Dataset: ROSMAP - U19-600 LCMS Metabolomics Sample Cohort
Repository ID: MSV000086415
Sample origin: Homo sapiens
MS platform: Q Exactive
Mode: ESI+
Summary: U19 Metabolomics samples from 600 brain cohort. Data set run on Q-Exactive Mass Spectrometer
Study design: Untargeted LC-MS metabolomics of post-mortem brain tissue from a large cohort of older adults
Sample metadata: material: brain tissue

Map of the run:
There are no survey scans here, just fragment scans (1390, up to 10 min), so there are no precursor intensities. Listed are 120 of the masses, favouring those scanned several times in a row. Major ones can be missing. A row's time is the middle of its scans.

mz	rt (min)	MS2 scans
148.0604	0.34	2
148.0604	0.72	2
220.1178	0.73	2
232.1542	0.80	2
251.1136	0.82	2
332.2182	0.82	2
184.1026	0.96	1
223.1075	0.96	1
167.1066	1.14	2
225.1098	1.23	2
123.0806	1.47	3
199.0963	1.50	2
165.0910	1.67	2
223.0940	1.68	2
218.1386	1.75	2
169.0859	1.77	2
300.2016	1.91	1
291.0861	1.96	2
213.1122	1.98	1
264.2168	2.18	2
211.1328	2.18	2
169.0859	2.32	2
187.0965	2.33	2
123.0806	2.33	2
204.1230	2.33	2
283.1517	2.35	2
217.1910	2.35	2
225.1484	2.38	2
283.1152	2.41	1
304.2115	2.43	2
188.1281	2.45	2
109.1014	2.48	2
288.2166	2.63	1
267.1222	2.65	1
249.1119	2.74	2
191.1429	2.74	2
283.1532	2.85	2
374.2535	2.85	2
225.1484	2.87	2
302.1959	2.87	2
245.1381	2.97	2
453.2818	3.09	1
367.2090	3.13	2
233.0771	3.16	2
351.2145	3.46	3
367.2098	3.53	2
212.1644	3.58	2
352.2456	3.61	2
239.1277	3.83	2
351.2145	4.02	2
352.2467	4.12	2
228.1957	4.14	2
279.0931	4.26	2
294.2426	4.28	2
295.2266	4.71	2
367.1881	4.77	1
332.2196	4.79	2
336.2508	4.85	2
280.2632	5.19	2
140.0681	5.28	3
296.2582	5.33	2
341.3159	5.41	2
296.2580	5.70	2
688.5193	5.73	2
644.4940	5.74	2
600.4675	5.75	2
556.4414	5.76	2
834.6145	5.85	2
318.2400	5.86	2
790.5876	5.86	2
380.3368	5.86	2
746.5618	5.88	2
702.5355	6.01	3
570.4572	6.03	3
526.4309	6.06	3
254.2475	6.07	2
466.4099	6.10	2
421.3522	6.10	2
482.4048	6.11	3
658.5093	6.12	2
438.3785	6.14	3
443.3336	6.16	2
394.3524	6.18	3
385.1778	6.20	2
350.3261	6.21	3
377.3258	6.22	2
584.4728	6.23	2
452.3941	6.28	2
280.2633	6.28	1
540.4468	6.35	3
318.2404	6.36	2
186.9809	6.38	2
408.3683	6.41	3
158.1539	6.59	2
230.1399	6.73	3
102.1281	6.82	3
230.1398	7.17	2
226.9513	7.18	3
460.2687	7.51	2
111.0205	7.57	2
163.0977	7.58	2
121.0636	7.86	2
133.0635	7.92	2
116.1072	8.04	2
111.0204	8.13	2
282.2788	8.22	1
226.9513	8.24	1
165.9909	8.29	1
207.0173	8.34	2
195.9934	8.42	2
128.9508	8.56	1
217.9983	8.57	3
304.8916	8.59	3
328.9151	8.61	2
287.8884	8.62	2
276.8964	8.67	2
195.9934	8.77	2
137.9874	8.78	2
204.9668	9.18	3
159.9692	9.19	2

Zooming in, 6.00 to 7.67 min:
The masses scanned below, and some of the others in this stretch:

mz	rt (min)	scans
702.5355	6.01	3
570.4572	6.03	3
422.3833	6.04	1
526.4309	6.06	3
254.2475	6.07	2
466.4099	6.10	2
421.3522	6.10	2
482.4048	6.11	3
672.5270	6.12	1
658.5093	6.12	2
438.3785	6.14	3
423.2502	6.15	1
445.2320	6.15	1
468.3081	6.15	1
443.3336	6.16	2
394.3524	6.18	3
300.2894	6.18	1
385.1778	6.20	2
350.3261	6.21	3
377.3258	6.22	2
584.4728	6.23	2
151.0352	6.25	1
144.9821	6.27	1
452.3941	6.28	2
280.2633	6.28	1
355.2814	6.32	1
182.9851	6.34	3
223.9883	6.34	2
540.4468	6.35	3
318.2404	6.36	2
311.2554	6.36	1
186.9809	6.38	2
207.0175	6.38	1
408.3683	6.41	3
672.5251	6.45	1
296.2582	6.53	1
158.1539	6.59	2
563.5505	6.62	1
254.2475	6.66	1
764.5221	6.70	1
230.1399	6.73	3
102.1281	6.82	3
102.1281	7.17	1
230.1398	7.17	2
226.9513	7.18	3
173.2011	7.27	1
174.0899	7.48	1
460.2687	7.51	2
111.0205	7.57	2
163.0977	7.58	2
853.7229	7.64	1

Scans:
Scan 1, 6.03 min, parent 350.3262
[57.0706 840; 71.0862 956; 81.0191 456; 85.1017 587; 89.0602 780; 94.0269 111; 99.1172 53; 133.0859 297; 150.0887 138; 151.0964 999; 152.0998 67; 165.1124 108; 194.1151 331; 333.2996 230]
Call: Tentatively 2-[2-(2-tridecoxyethoxy)ethoxy]ethanol, CCCCCCCCCCCCCOCCOCCOCCO or a related isomer (C19H40O4, [M+NH4]+). Likely class: Organooxygen compounds.
Peak assignments: 57.0706: C4H9+ | 71.0862: C5H11+ | 85.1017: C6H13+ | 99.1172: C7H15+ | 151.0964: C6H15O4+ (loss of C13H29N) | 165.1124: C7H17O4+ (loss of C12H27N) | 333.2996: C19H41O4+ (loss of NH3)

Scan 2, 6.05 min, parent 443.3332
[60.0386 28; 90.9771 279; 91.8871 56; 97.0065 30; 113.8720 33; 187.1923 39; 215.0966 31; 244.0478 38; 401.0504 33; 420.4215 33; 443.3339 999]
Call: Best ion formula, uncertain: C23H48NaO6+. This ion alone may not settle the call.

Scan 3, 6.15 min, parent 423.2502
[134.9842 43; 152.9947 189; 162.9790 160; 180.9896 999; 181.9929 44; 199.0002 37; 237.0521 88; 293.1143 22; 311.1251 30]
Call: Tentatively dibutyl 2-dibutoxyphosphorylbutanedioate, CCCCOC(=O)CC(C(=O)OCCCC)P(=O)(OCCCC)OCCCC (C20H39O7P, [M+H]+). Likely class: Organic phosphonic acids and derivatives.
Candidates for C20H39O7P [M+H]+, with the chance of each: dibutyl 2-dibutoxyphosphorylbutanedioate, CCCCOC(=O)CC(C(=O)OCCCC)P(=O)(OCCCC)OCCCC: 63% | none of these: 37%
Peak assignments: 134.9842: C3H4O4P+ | 152.9947: C3H6O5P+ | 162.9790: C4H4O5P+ | 180.9896: C4H6O6P+ | 237.0521: C8H14O6P+ (loss of C12H26O)

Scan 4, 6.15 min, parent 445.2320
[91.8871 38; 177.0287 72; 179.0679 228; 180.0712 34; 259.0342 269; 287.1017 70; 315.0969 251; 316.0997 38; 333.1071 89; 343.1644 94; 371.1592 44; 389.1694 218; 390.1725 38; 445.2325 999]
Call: Appears at about the same time as scan 3, and the two masses fit one molecule, C20H39O7P, as [M+H]+ there and [M+Na]+ here. Tentatively dibutyl 2-dibutoxyphosphorylbutanedioate, CCCCOC(=O)CC(C(=O)OCCCC)P(=O)(OCCCC)OCCCC (C20H39O7P, [M+Na]+). Likely class: Organic phosphonic acids and derivatives.
Candidates for C20H39O7P [M+Na]+, with the chance of each: dibutyl 2-dibutoxyphosphorylbutanedioate, CCCCOC(=O)CC(C(=O)OCCCC)P(=O)(OCCCC)OCCCC: 52% | CC(C)COC(=O)CC(C(=O)OCC(C)C)P(=O)(OCC(C)C)OCC(C)C (in silico): 6% | none of these: 42%
Peak assignments: 177.0287: C4H11NaO4P+ | 179.0679: C8H12NaO3+ | 259.0342: C8H13NaO6P+ (loss of C12H26O) | 287.1017: C11H21NaO5P+ (loss of C9H18O2) | 315.0969: C12H21NaO6P+ (loss of C8H18O) | 333.1071: C12H23NaO7P+ (loss of C8H16) | 343.1644: C15H29NaO5P+ (loss of C5H10O2) | 371.1592: C16H29NaO6P+ (loss of C4H10O) | 445.2325: C20H39NaO7P+ (precursor)

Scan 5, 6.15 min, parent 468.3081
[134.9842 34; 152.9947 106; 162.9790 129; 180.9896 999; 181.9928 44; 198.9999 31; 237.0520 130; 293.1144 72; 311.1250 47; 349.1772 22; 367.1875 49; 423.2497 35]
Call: Likely formula C22H43O7P ([M+NH4]+, ion C22H47NO7P+).
Peak assignments: 152.9947: C3H6O5P+ | 162.9790: C4H4O5P+ | 180.9896: C4H6O6P+ | 237.0520: C8H14O6P+ | 311.1250: C12H24O7P+ (loss of C10H23N)

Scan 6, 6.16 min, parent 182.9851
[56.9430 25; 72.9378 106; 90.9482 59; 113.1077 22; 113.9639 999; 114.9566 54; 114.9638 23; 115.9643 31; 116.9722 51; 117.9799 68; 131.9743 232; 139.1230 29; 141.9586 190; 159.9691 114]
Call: Likely inorganic or metal-containing ion.

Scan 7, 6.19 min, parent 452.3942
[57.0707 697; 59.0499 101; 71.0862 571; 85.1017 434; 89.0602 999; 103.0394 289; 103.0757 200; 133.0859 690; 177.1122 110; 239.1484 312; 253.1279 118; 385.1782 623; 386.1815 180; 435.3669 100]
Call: Tentatively CCCCCCCCCCCCCCOCCOCCOCCOCCOCCO or a related isomer (C24H50O6, [M+NH4]+). Likely class: Organooxygen compounds.
Peak assignments: 57.0707: C4H9+ | 59.0499: C3H7O+ | 71.0862: C5H11+ | 85.1017: C6H13+ | 103.0394: C4H7O3+ | 103.0757: C5H11O2+ | 239.1484: C10H23O6+

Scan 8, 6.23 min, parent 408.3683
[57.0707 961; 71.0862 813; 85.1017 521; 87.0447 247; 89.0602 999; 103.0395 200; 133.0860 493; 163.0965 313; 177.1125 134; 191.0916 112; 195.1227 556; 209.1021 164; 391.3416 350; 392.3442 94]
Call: Tentatively 2-[2-[2-(2-tetradecoxyethoxy)ethoxy]ethoxy]ethanol, CCCCCCCCCCCCCCOCCOCCOCCOCCO or a related isomer (C22H46O5, [M+NH4]+). Likely class: Organooxygen compounds.
Candidates for C22H46O5 [M+NH4]+, with the chance of each: 2-[2-[2-(2-tetradecoxyethoxy)ethoxy]ethoxy]ethanol, CCCCCCCCCCCCCCOCCOCCOCCOCCO: 20% | none of these: 80%
Peak assignments: 57.0707: C4H9+ | 71.0862: C5H11+ | 85.1017: C6H13+ | 87.0447: C4H7O2+ | 103.0395: C4H7O3+ | 163.0965: C7H15O4+ | 195.1227: C8H19O5+ | 391.3416: C22H47O5+ (loss of NH3)

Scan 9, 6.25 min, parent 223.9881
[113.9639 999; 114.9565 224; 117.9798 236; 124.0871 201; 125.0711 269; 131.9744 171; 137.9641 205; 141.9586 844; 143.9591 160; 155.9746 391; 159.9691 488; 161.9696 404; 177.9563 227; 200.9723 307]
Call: Likely inorganic or metal-containing ion.

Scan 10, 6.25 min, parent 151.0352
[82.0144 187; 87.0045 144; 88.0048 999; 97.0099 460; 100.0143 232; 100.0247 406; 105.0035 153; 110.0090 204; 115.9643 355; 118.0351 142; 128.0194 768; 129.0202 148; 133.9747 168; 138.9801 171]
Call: Likely magnesium adduct ion: MgC5H7N2O2+. This scan alone may not settle the call.

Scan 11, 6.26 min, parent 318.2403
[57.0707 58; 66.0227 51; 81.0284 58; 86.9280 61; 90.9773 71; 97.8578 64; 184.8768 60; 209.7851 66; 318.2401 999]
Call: Ion formula C18H33NNaO2+; adduct and structure open. This ion alone may not settle the call.

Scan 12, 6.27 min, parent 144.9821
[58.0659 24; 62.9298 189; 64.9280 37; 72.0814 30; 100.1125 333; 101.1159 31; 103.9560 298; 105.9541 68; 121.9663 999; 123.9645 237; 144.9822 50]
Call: Likely inorganic or metal-containing ion.

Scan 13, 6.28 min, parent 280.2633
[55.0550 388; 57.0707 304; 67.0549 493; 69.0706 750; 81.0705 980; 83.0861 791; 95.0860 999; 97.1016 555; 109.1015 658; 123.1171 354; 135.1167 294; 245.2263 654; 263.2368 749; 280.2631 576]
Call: Tentatively the lipid FA 18:2 amide (C18H33NO, [M+H]+).
Peak assignments: 55.0550: C4H7+ | 57.0707: C4H9+ | 67.0549: C5H7+ | 69.0706: C5H9+ | 81.0705: C6H9+ (loss of C12H25NO) | 83.0861: C6H11+ (loss of C12H23NO) | 95.0860: C7H11+ (loss of C11H23NO) | 97.1016: C7H13+ (loss of C11H21NO) | 109.1015: C8H13+ (loss of C10H21NO) | 123.1171: C9H15+ (loss of C9H19NO) | 135.1167: C10H15+ (loss of C8H19NO) | 245.2263: C18H29+ (loss of H2O + NH3) | 263.2368: C18H31O+ (loss of NH3) | 280.2631: C18H34NO+ (precursor)

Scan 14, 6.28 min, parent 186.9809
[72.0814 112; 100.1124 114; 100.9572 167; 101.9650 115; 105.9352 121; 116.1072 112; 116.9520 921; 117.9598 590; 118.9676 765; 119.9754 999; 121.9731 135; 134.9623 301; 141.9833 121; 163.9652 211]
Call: Likely inorganic or metal-containing ion.

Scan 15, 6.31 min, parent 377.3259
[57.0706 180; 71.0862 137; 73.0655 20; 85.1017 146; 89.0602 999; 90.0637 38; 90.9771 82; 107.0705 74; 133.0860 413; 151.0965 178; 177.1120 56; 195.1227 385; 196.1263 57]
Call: Tentatively 2-[2-[2-(2-tridecoxyethoxy)ethoxy]ethoxy]ethanol, CCCCCCCCCCCCCOCCOCCOCCOCCO or a related isomer (C21H44O5, [M+H]+).
Peak assignments: 57.0706: C4H9+ | 71.0862: C5H11+ | 85.1017: C6H13+ | 107.0705: C4H11O3+ | 151.0965: C6H15O4+ | 195.1227: C8H19O5+ (loss of C13H26)

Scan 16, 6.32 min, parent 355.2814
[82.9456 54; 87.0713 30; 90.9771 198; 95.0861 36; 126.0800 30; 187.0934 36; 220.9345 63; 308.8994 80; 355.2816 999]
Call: Ion formula C19H40NaO4+; adduct and structure open. This ion alone may not settle the call.

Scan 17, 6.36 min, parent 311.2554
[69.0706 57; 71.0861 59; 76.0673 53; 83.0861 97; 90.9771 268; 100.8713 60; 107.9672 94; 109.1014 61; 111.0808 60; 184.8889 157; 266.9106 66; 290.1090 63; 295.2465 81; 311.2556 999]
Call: Ion formula C17H36NaO3+; adduct and structure open. This ion alone may not settle the call.

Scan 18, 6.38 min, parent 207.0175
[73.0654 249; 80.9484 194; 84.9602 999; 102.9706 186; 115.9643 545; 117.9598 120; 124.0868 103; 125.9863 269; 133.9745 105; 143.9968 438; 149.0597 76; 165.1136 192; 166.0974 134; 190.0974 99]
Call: Likely inorganic or metal-containing ion.

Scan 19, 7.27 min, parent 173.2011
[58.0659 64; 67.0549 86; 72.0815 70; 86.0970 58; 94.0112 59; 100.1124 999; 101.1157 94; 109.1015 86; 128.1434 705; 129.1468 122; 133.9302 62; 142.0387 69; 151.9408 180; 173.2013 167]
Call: Likely formula C10H24N2 ([M+H]+, ion C10H25N2+). Likely class: Organonitrogen compounds. This scan alone may not settle the call.
Peak assignments: 58.0659: C3H8N+ (loss of C7H17N) | 67.0549: C5H7+ | 72.0815: C4H10N+ (loss of C6H15N) | 86.0970: C5H12N+ (loss of C5H13N) | 100.1124: C6H14N+ (loss of C4H11N) | 128.1434: C8H18N+ (loss of C2H7N) | 173.2013: C10H25N2+ (precursor)

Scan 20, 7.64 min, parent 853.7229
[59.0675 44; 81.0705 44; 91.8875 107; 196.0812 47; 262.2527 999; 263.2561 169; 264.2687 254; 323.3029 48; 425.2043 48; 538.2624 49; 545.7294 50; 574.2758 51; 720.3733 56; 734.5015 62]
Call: Best ion formula, uncertain: C50H97N2O8+. This ion alone may not settle the call.
Peak assignments: 81.0705: C6H9+ | 196.0812: C6H14NO6+ | 262.2527: C18H32N+ | 264.2687: C18H34N+

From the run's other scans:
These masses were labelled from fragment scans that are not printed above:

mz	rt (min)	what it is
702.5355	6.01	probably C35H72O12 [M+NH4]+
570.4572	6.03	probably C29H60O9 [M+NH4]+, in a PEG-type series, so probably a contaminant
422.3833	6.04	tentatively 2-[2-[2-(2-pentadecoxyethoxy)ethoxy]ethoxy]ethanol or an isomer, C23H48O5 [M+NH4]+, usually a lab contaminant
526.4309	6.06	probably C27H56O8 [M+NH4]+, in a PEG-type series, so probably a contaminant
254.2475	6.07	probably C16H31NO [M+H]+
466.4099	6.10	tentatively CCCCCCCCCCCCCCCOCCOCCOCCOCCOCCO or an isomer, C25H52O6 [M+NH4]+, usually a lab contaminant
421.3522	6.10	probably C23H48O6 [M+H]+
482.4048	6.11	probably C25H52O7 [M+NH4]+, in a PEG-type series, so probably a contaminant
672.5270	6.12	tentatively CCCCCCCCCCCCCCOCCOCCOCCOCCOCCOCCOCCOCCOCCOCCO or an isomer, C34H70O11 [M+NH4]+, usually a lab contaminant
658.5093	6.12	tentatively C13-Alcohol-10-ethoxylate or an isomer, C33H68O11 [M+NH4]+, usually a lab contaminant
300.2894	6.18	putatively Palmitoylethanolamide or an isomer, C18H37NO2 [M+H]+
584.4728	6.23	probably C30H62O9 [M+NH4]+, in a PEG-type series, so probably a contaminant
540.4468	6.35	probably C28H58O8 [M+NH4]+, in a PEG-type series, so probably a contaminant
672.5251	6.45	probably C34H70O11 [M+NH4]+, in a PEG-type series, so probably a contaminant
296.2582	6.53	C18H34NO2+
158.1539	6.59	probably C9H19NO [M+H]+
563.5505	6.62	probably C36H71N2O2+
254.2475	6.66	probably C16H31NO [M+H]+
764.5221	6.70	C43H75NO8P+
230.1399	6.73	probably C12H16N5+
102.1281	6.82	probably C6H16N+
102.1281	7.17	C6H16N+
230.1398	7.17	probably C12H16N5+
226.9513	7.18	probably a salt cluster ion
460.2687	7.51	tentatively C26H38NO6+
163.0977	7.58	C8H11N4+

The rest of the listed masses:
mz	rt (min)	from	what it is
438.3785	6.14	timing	probably [M+NH4]+ of the molecule that gives 421.3522 (C23H48O6)
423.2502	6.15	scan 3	tentatively dibutyl 2-dibutoxyphosphorylbutanedioate, C20H39O7P [M+H]+, usually a lab contaminant
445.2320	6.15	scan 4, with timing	probably [M+Na]+ of the molecule that gives 423.2502 (tentatively dibutyl 2-dibutoxyphosphorylbutanedioate), usually a lab contaminant
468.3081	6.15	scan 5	probably C22H43O7P [M+NH4]+
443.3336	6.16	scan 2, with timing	probably [M+Na]+ of the molecule that gives 421.3522 (C23H48O6)
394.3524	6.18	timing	probably [M+NH4]+ of the molecule that gives 377.3258 (C21H44O5), usually a lab contaminant
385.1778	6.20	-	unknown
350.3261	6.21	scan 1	tentatively 2-[2-(2-tridecoxyethoxy)ethoxy]ethanol or an isomer, C19H40O4 [M+NH4]+, usually a lab contaminant
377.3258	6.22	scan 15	tentatively 2-[2-[2-(2-tridecoxyethoxy)ethoxy]ethoxy]ethanol or an isomer, C21H44O5 [M+H]+, usually a lab contaminant
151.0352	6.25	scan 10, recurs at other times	probably a magnesium adduct ion (perhaps background, or a peak's tail)
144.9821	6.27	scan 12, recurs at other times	probably an inorganic or metal-containing ion (perhaps background, or a peak's tail)
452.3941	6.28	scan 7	tentatively CCCCCCCCCCCCCCOCCOCCOCCOCCOCCO or an isomer, C24H50O6 [M+NH4]+, usually a lab contaminant
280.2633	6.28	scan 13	tentatively FA 18:2 amide, C18H33NO [M+H]+
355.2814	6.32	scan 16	probably C19H40NaO4+
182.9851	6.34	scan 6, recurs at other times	probably an inorganic or metal-containing ion (perhaps background, or a peak's tail)
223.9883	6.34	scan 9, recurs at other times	probably an inorganic or metal-containing ion (perhaps background, or a peak's tail)
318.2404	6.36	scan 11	probably C18H33NNaO2+
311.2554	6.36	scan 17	probably C17H36NaO3+
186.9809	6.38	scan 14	probably an inorganic or metal-containing ion
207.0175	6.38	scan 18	probably an inorganic or metal-containing ion
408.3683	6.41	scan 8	tentatively 2-[2-[2-(2-tetradecoxyethoxy)ethoxy]ethoxy]ethanol or an isomer, C22H46O5 [M+NH4]+, usually a lab contaminant
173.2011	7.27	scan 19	probably C10H24N2 [M+H]+
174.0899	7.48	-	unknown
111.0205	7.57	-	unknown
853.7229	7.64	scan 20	tentatively C50H97N2O8+

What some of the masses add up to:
- At 6.10 min, 3 masses probably come from one molecule, C23H48O6: 421.3522 [M+H]+, 443.3336 [M+Na]+ and 438.3785 [M+NH4]+.
- At 6.15 min, 2 masses probably come from one molecule, tentatively dibutyl 2-dibutoxyphosphorylbutanedioate (C20H39O7P), usually a lab contaminant: 423.2502 [M+H]+ and 445.2320 [M+Na]+.
- At 6.22 min, 2 masses probably come from one molecule, tentatively 2-[2-[2-(2-tridecoxyethoxy)ethoxy]ethoxy]ethanol or an isomer (C21H44O5), usually a lab contaminant: 377.3258 [M+H]+ and 394.3524 [M+NH4]+.